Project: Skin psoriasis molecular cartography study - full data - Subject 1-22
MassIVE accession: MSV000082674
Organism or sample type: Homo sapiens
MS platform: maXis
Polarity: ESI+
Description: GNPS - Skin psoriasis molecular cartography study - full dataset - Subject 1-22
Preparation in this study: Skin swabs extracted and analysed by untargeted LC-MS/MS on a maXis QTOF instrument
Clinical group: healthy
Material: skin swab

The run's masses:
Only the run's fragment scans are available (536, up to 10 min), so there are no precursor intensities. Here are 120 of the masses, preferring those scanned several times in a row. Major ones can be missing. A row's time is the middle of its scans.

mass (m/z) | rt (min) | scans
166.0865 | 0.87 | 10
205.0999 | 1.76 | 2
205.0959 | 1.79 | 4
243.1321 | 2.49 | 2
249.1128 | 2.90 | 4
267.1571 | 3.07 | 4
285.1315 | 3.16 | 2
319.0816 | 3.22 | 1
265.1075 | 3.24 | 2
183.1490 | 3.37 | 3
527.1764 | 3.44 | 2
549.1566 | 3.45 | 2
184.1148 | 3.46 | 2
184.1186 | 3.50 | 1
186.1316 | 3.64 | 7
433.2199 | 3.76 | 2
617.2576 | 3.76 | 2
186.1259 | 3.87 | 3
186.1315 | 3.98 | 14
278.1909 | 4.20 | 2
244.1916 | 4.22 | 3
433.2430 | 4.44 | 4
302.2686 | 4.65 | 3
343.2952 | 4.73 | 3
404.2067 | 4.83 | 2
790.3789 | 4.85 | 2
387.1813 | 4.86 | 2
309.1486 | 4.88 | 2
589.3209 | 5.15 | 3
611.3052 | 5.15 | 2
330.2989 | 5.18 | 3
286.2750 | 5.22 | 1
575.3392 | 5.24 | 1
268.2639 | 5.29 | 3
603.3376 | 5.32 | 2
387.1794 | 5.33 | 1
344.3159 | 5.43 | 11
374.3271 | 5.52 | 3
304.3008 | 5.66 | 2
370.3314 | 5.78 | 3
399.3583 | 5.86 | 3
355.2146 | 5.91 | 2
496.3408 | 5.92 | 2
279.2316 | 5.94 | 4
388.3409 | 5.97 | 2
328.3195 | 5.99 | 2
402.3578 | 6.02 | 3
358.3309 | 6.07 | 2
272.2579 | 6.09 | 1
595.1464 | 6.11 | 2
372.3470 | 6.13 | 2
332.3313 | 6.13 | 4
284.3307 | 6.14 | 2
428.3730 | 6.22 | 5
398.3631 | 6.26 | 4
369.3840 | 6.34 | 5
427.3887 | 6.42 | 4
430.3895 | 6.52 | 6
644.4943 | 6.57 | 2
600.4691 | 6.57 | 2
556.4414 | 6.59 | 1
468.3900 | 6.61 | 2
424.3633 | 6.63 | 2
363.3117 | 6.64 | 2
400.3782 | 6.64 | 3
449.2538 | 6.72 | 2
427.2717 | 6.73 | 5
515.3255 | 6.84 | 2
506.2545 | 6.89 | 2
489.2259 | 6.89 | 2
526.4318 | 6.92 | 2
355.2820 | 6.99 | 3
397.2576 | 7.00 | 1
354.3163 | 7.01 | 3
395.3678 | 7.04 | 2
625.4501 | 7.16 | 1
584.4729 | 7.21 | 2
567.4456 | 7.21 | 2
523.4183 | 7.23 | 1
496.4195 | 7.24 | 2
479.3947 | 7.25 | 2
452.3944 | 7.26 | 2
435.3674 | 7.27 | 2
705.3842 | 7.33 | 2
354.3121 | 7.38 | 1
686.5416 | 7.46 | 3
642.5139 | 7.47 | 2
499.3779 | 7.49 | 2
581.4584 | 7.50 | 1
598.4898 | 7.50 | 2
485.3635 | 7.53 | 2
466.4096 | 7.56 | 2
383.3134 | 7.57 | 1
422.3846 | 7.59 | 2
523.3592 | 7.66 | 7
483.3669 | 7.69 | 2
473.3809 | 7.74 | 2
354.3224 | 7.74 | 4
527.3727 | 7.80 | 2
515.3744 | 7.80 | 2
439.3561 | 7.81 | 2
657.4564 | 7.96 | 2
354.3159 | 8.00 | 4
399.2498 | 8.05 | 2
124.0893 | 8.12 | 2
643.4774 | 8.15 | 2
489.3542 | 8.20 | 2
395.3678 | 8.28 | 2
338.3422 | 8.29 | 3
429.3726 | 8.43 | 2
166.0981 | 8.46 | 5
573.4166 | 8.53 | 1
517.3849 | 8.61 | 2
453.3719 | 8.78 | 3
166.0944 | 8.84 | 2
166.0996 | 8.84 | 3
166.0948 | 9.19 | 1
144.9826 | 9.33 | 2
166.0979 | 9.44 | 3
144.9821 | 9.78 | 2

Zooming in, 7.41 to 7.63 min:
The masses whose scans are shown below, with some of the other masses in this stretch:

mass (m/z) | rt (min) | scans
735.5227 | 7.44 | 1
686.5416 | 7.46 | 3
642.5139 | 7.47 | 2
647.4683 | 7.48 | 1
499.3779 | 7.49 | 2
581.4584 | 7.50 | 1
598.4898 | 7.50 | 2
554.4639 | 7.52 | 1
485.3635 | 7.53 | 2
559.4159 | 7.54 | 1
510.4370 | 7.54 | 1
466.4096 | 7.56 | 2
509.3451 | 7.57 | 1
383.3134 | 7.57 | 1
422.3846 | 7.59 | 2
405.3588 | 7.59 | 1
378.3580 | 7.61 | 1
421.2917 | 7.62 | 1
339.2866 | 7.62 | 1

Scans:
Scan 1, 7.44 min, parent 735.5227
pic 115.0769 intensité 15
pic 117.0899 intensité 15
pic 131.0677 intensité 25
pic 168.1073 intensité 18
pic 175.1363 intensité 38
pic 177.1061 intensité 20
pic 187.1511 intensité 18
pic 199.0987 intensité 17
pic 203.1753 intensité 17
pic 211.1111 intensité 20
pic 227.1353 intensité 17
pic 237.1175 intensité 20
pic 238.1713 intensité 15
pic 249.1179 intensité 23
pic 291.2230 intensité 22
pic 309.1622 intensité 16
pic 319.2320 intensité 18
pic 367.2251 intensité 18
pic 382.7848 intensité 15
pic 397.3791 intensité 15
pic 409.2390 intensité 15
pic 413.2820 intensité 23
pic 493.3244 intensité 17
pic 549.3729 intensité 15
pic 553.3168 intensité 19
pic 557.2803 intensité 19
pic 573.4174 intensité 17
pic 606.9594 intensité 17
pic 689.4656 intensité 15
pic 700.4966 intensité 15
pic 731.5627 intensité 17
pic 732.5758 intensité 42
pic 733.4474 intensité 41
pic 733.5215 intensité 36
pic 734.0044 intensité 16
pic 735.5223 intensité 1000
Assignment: Ion formula probably C37H76NaO12+. This ion alone may not settle the call.

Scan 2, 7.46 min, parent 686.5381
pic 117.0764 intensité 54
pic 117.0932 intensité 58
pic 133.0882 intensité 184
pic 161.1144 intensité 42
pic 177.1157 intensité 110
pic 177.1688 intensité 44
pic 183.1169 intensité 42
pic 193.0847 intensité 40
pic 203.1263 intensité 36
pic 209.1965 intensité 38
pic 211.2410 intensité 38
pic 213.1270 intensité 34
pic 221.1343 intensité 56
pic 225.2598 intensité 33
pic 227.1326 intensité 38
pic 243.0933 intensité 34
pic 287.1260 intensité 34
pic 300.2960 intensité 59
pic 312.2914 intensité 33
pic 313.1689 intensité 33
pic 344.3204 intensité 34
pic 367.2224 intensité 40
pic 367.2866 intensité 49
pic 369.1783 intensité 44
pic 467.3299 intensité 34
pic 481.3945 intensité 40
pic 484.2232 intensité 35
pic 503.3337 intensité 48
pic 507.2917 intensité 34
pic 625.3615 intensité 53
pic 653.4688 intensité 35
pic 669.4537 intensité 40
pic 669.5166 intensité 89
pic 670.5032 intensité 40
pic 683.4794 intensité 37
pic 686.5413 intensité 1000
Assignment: Ion formula probably C35H76NO11+.

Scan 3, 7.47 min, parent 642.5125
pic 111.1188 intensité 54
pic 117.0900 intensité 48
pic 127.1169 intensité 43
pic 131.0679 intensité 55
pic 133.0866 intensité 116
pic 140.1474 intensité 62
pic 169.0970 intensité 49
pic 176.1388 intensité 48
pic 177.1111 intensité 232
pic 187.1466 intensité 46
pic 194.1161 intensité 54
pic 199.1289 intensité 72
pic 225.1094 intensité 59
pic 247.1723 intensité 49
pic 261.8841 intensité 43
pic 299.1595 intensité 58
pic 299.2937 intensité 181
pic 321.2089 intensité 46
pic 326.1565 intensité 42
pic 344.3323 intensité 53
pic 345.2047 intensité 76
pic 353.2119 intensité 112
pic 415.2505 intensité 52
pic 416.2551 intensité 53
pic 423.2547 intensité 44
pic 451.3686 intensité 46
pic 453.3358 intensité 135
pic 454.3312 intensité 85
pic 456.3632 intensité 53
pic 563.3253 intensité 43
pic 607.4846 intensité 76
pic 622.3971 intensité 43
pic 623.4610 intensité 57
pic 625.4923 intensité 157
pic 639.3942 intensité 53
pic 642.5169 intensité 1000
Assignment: Ion formula probably C33H72NO10+. A better scan would help confirm this.

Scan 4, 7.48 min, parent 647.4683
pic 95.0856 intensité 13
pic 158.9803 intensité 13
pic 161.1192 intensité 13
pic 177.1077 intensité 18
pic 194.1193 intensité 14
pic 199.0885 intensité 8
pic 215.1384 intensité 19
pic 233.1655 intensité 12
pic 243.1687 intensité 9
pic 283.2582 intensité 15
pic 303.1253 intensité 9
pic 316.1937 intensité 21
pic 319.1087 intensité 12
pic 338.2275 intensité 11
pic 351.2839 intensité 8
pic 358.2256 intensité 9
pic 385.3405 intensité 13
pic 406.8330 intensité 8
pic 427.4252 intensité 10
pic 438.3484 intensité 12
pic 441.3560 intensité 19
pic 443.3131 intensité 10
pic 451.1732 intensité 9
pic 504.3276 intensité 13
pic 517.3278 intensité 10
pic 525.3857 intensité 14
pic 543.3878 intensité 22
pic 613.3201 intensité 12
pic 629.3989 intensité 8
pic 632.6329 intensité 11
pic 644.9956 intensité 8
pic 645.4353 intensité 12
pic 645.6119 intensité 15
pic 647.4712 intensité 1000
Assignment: Ion formula probably C33H68NaO10+. This ion alone may not settle the call.

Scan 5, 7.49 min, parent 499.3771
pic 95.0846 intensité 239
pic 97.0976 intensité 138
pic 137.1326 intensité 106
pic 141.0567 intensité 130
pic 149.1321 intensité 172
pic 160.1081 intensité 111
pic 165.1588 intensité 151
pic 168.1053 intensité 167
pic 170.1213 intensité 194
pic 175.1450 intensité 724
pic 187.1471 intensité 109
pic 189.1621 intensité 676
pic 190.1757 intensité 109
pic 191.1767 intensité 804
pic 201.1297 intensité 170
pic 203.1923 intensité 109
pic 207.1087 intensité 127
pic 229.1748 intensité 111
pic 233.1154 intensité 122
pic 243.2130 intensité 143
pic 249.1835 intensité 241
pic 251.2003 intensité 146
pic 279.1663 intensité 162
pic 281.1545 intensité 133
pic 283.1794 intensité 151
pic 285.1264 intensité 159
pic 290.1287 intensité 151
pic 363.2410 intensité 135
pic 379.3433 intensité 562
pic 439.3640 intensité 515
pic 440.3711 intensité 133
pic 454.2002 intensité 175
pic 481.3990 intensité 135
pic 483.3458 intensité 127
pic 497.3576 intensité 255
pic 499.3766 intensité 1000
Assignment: Ion formula probably C32H51O4+. Much of the strong signal is not assigned to this ion.

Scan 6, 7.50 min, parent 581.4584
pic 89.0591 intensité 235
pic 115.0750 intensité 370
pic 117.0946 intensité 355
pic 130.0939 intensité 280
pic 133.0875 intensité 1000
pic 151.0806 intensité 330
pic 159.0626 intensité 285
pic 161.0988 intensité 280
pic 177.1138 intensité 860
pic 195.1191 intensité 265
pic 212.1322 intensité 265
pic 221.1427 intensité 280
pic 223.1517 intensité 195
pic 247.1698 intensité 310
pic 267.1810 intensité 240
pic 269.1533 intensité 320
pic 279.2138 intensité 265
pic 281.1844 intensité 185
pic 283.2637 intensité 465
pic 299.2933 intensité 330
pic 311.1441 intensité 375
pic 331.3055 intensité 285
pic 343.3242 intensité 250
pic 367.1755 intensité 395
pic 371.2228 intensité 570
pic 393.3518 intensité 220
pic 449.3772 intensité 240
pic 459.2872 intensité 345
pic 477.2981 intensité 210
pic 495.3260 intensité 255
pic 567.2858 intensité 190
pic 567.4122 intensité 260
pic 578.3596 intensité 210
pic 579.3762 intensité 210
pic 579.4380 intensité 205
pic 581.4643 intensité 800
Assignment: Ion formula probably C31H65O9+. A better scan would help confirm this. Much of the strong signal is not assigned to this ion.

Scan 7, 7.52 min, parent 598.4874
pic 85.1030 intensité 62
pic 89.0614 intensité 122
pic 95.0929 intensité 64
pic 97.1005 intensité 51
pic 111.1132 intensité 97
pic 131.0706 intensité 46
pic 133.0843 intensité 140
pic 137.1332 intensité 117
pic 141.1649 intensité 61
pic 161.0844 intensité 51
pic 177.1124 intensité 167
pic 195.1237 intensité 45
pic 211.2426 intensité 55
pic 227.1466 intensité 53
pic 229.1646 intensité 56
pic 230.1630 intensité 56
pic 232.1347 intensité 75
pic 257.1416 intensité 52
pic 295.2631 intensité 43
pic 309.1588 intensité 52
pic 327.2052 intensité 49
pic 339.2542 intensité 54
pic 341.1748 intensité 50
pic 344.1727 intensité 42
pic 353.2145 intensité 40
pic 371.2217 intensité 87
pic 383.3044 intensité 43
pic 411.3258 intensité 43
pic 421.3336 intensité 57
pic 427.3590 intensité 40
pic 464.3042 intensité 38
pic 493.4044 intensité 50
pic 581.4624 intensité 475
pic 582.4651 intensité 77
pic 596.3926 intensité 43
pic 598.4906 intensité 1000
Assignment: Ion formula probably C31H68NO9+.

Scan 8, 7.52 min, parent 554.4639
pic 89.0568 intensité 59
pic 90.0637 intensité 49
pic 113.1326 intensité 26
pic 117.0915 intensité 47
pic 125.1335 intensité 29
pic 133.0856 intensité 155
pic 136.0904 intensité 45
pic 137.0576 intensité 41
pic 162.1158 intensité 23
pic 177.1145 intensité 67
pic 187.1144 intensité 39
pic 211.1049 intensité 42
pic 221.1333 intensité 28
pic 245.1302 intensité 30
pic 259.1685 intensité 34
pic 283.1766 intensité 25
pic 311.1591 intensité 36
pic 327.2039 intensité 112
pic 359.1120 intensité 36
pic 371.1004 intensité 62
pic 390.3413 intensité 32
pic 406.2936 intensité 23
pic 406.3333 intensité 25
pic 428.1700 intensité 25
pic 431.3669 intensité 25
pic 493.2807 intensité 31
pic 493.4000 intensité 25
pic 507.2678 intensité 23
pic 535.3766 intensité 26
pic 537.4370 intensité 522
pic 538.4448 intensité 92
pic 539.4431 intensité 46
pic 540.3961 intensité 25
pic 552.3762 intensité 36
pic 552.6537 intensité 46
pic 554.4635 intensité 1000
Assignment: Ion formula probably C29H64NO8+. This ion alone may not settle the call.
Annotated peaks: 113.1326: C8H17+ | 117.0915: C6H13O2+ | 125.1335: C9H17+ | 259.1685: C17H23O2+ | 283.1766: C12H27O7+ | 537.4370: C29H61O8+ (loss of NH3) | 554.4635: C29H64NO8+ precursor

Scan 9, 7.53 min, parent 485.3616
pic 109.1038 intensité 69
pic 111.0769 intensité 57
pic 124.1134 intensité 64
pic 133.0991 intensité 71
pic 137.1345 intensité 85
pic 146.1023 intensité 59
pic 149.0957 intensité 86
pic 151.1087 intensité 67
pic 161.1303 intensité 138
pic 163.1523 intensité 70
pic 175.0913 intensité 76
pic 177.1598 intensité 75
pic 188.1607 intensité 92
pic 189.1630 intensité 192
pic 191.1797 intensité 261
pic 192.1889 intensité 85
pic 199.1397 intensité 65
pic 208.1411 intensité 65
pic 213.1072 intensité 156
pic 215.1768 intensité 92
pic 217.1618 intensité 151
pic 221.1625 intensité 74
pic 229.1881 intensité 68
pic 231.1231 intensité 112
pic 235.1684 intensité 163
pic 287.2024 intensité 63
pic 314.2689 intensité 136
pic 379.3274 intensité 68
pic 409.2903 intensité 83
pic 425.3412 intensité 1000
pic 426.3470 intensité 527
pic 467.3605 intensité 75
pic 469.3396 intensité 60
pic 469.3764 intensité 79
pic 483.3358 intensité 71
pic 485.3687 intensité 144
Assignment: Ion formula probably C31H49O4+.
Annotated peaks: 149.0957: C10H13O+ | 189.1630: C14H21+ | 191.1797: C14H23+ | 235.1684: C15H23O2+ | 287.2024: C19H27O2+ | 425.3412: C29H45O2+ (loss of C2H4O2) | 426.3470: C29H46O2+•

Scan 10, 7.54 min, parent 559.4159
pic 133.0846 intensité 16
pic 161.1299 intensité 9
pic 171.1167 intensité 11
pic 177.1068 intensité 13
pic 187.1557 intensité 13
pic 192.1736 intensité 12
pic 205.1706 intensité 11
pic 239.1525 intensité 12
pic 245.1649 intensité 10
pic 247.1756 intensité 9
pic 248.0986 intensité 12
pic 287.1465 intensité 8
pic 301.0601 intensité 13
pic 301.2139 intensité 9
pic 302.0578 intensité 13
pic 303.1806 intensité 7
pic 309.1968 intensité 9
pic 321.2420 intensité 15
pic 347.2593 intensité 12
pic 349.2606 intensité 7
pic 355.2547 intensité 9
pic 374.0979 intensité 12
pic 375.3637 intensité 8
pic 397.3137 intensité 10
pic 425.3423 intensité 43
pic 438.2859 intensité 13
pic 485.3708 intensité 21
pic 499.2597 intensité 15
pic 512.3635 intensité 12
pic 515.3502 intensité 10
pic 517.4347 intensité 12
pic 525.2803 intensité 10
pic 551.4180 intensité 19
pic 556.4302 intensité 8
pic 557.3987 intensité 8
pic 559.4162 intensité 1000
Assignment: Ion formula probably C29H60NaO8+. This ion alone may not settle the call.

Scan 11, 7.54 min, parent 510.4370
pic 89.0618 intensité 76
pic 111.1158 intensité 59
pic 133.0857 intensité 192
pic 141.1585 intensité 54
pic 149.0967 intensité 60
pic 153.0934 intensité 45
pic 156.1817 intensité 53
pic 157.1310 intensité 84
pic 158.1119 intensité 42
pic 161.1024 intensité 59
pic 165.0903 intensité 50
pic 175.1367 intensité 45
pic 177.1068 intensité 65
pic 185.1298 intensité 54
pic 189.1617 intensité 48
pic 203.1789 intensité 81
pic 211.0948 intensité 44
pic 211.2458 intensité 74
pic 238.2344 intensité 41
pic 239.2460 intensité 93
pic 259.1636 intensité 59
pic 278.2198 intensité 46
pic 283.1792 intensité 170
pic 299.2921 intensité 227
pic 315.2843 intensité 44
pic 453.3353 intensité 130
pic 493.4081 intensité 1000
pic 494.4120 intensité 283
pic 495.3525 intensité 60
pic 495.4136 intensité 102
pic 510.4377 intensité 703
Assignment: The ion is C27H60NO7+. This ion alone may not settle the call.
Annotated peaks: 111.1158: C8H15+ | 149.0967: C10H13O+ | 165.0903: C10H13O2+ | 203.1789: C15H23+ | 493.4081: C27H57O7+ (loss of NH3) | 510.4377: C27H60NO7+ precursor

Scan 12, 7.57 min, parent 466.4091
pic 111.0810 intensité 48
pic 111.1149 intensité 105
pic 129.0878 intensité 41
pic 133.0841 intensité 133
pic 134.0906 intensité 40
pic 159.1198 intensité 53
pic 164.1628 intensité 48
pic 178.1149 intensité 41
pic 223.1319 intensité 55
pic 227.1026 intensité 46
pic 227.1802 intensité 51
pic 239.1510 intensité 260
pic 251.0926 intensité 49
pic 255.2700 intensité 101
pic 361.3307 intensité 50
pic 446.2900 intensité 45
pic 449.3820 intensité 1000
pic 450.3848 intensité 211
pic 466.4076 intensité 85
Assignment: Ion formula probably C25H56NO6+. This ion alone may not settle the call.
Annotated peaks: 111.0810: C7H11O+ | 227.1802: C17H23+ | 255.2700: C17H35O+ | 361.3307: C21H45O4+ | 449.3820: C25H53O6+ (loss of NH3) | 466.4076: C25H56NO6+ precursor

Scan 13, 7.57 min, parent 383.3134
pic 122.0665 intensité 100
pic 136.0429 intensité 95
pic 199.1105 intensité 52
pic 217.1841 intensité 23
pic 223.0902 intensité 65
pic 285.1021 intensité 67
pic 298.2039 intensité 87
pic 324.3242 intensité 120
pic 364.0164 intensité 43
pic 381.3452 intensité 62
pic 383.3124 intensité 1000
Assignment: Ion formula probably C21H44NaO4+. This ion alone may not settle the call.

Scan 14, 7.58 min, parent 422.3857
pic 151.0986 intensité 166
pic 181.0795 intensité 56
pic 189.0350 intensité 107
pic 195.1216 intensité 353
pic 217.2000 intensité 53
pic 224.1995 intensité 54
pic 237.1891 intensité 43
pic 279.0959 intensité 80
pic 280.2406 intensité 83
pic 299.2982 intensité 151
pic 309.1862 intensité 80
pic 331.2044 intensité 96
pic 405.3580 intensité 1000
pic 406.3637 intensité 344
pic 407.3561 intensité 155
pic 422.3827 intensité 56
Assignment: C23H52NO5+; most likely C23H48O5 as [M+NH4]+. No structure assigned. A better scan would help confirm this.
Possible structures for C23H48O5 [M+NH4]+ (probability): 24% 2-[2-[2-(2-pentadecoxyethoxy)ethoxy]ethoxy]ethanol, CCCCCCCCCCCCCCCOCCOCCOCCOCCO | 76% other
Annotated peaks: 195.1216: C8H19O5+ | 224.1995: C14H26NO+ | 405.3580: C23H49O5+ (loss of NH3) | 422.3827: C23H52NO5+ precursor

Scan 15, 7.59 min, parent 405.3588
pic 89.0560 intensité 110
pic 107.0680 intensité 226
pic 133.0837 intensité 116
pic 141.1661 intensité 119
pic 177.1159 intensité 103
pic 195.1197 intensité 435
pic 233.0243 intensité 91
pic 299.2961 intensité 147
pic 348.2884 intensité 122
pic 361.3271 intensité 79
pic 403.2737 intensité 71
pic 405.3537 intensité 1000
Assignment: Comes out with scan 14, and together they fit one molecule, C23H48O5, as [M+NH4]+ there and [M+H]+ here. That would make the ion C23H49O5+.

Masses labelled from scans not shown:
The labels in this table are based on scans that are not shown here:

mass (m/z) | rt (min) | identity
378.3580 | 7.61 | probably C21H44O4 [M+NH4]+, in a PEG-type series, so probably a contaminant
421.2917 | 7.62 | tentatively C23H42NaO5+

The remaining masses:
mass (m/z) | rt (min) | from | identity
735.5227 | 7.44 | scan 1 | tentatively C37H76NaO12+
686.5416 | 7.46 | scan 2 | tentatively C35H76NO11+, in a PEG-type series, so probably a contaminant
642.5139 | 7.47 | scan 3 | tentatively C33H72NO10+, in a PEG-type series, so probably a contaminant
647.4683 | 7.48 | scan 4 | tentatively C33H68NaO10+
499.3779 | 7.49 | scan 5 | tentatively C32H51O4+ (the spectrum may be mixed)
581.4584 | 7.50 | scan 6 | tentatively C31H65O9+ (the spectrum may be mixed)
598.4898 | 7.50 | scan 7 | tentatively C31H68NO9+, in a PEG-type series, so probably a contaminant
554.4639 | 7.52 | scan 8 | tentatively C29H64NO8+, in a PEG-type series, so probably a contaminant
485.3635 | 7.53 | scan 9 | tentatively C31H49O4+
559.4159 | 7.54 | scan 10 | tentatively C29H60NaO8+
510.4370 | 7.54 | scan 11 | probably C27H60NO7+, in a PEG-type series, so probably a contaminant
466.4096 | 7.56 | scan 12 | tentatively C25H56NO6+, in a PEG-type series, so probably a contaminant
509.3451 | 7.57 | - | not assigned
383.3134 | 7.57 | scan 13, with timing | probably [M+Na]+ of the molecule that gives 378.3580 (C21H44O4), in a PEG-type series, so probably a contaminant
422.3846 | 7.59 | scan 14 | probably C23H48O5 [M+NH4]+, in a PEG-type series, so probably a contaminant
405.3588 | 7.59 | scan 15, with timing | probably [M+H]+ of the molecule that gives 422.3846 (C23H48O5), in a PEG-type series, so probably a contaminant
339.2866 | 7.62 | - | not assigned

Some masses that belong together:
- At 7.59 min, 2 masses probably come from one molecule, C23H48O5, in a PEG-type series, so probably a contaminant: 422.3846 [M+NH4]+ and 405.3588 [M+H]+.
- At 7.61 min, 2 masses probably come from one molecule, C21H44O4, in a PEG-type series, so probably a contaminant: 378.3580 [M+NH4]+ and 383.3134 [M+Na]+.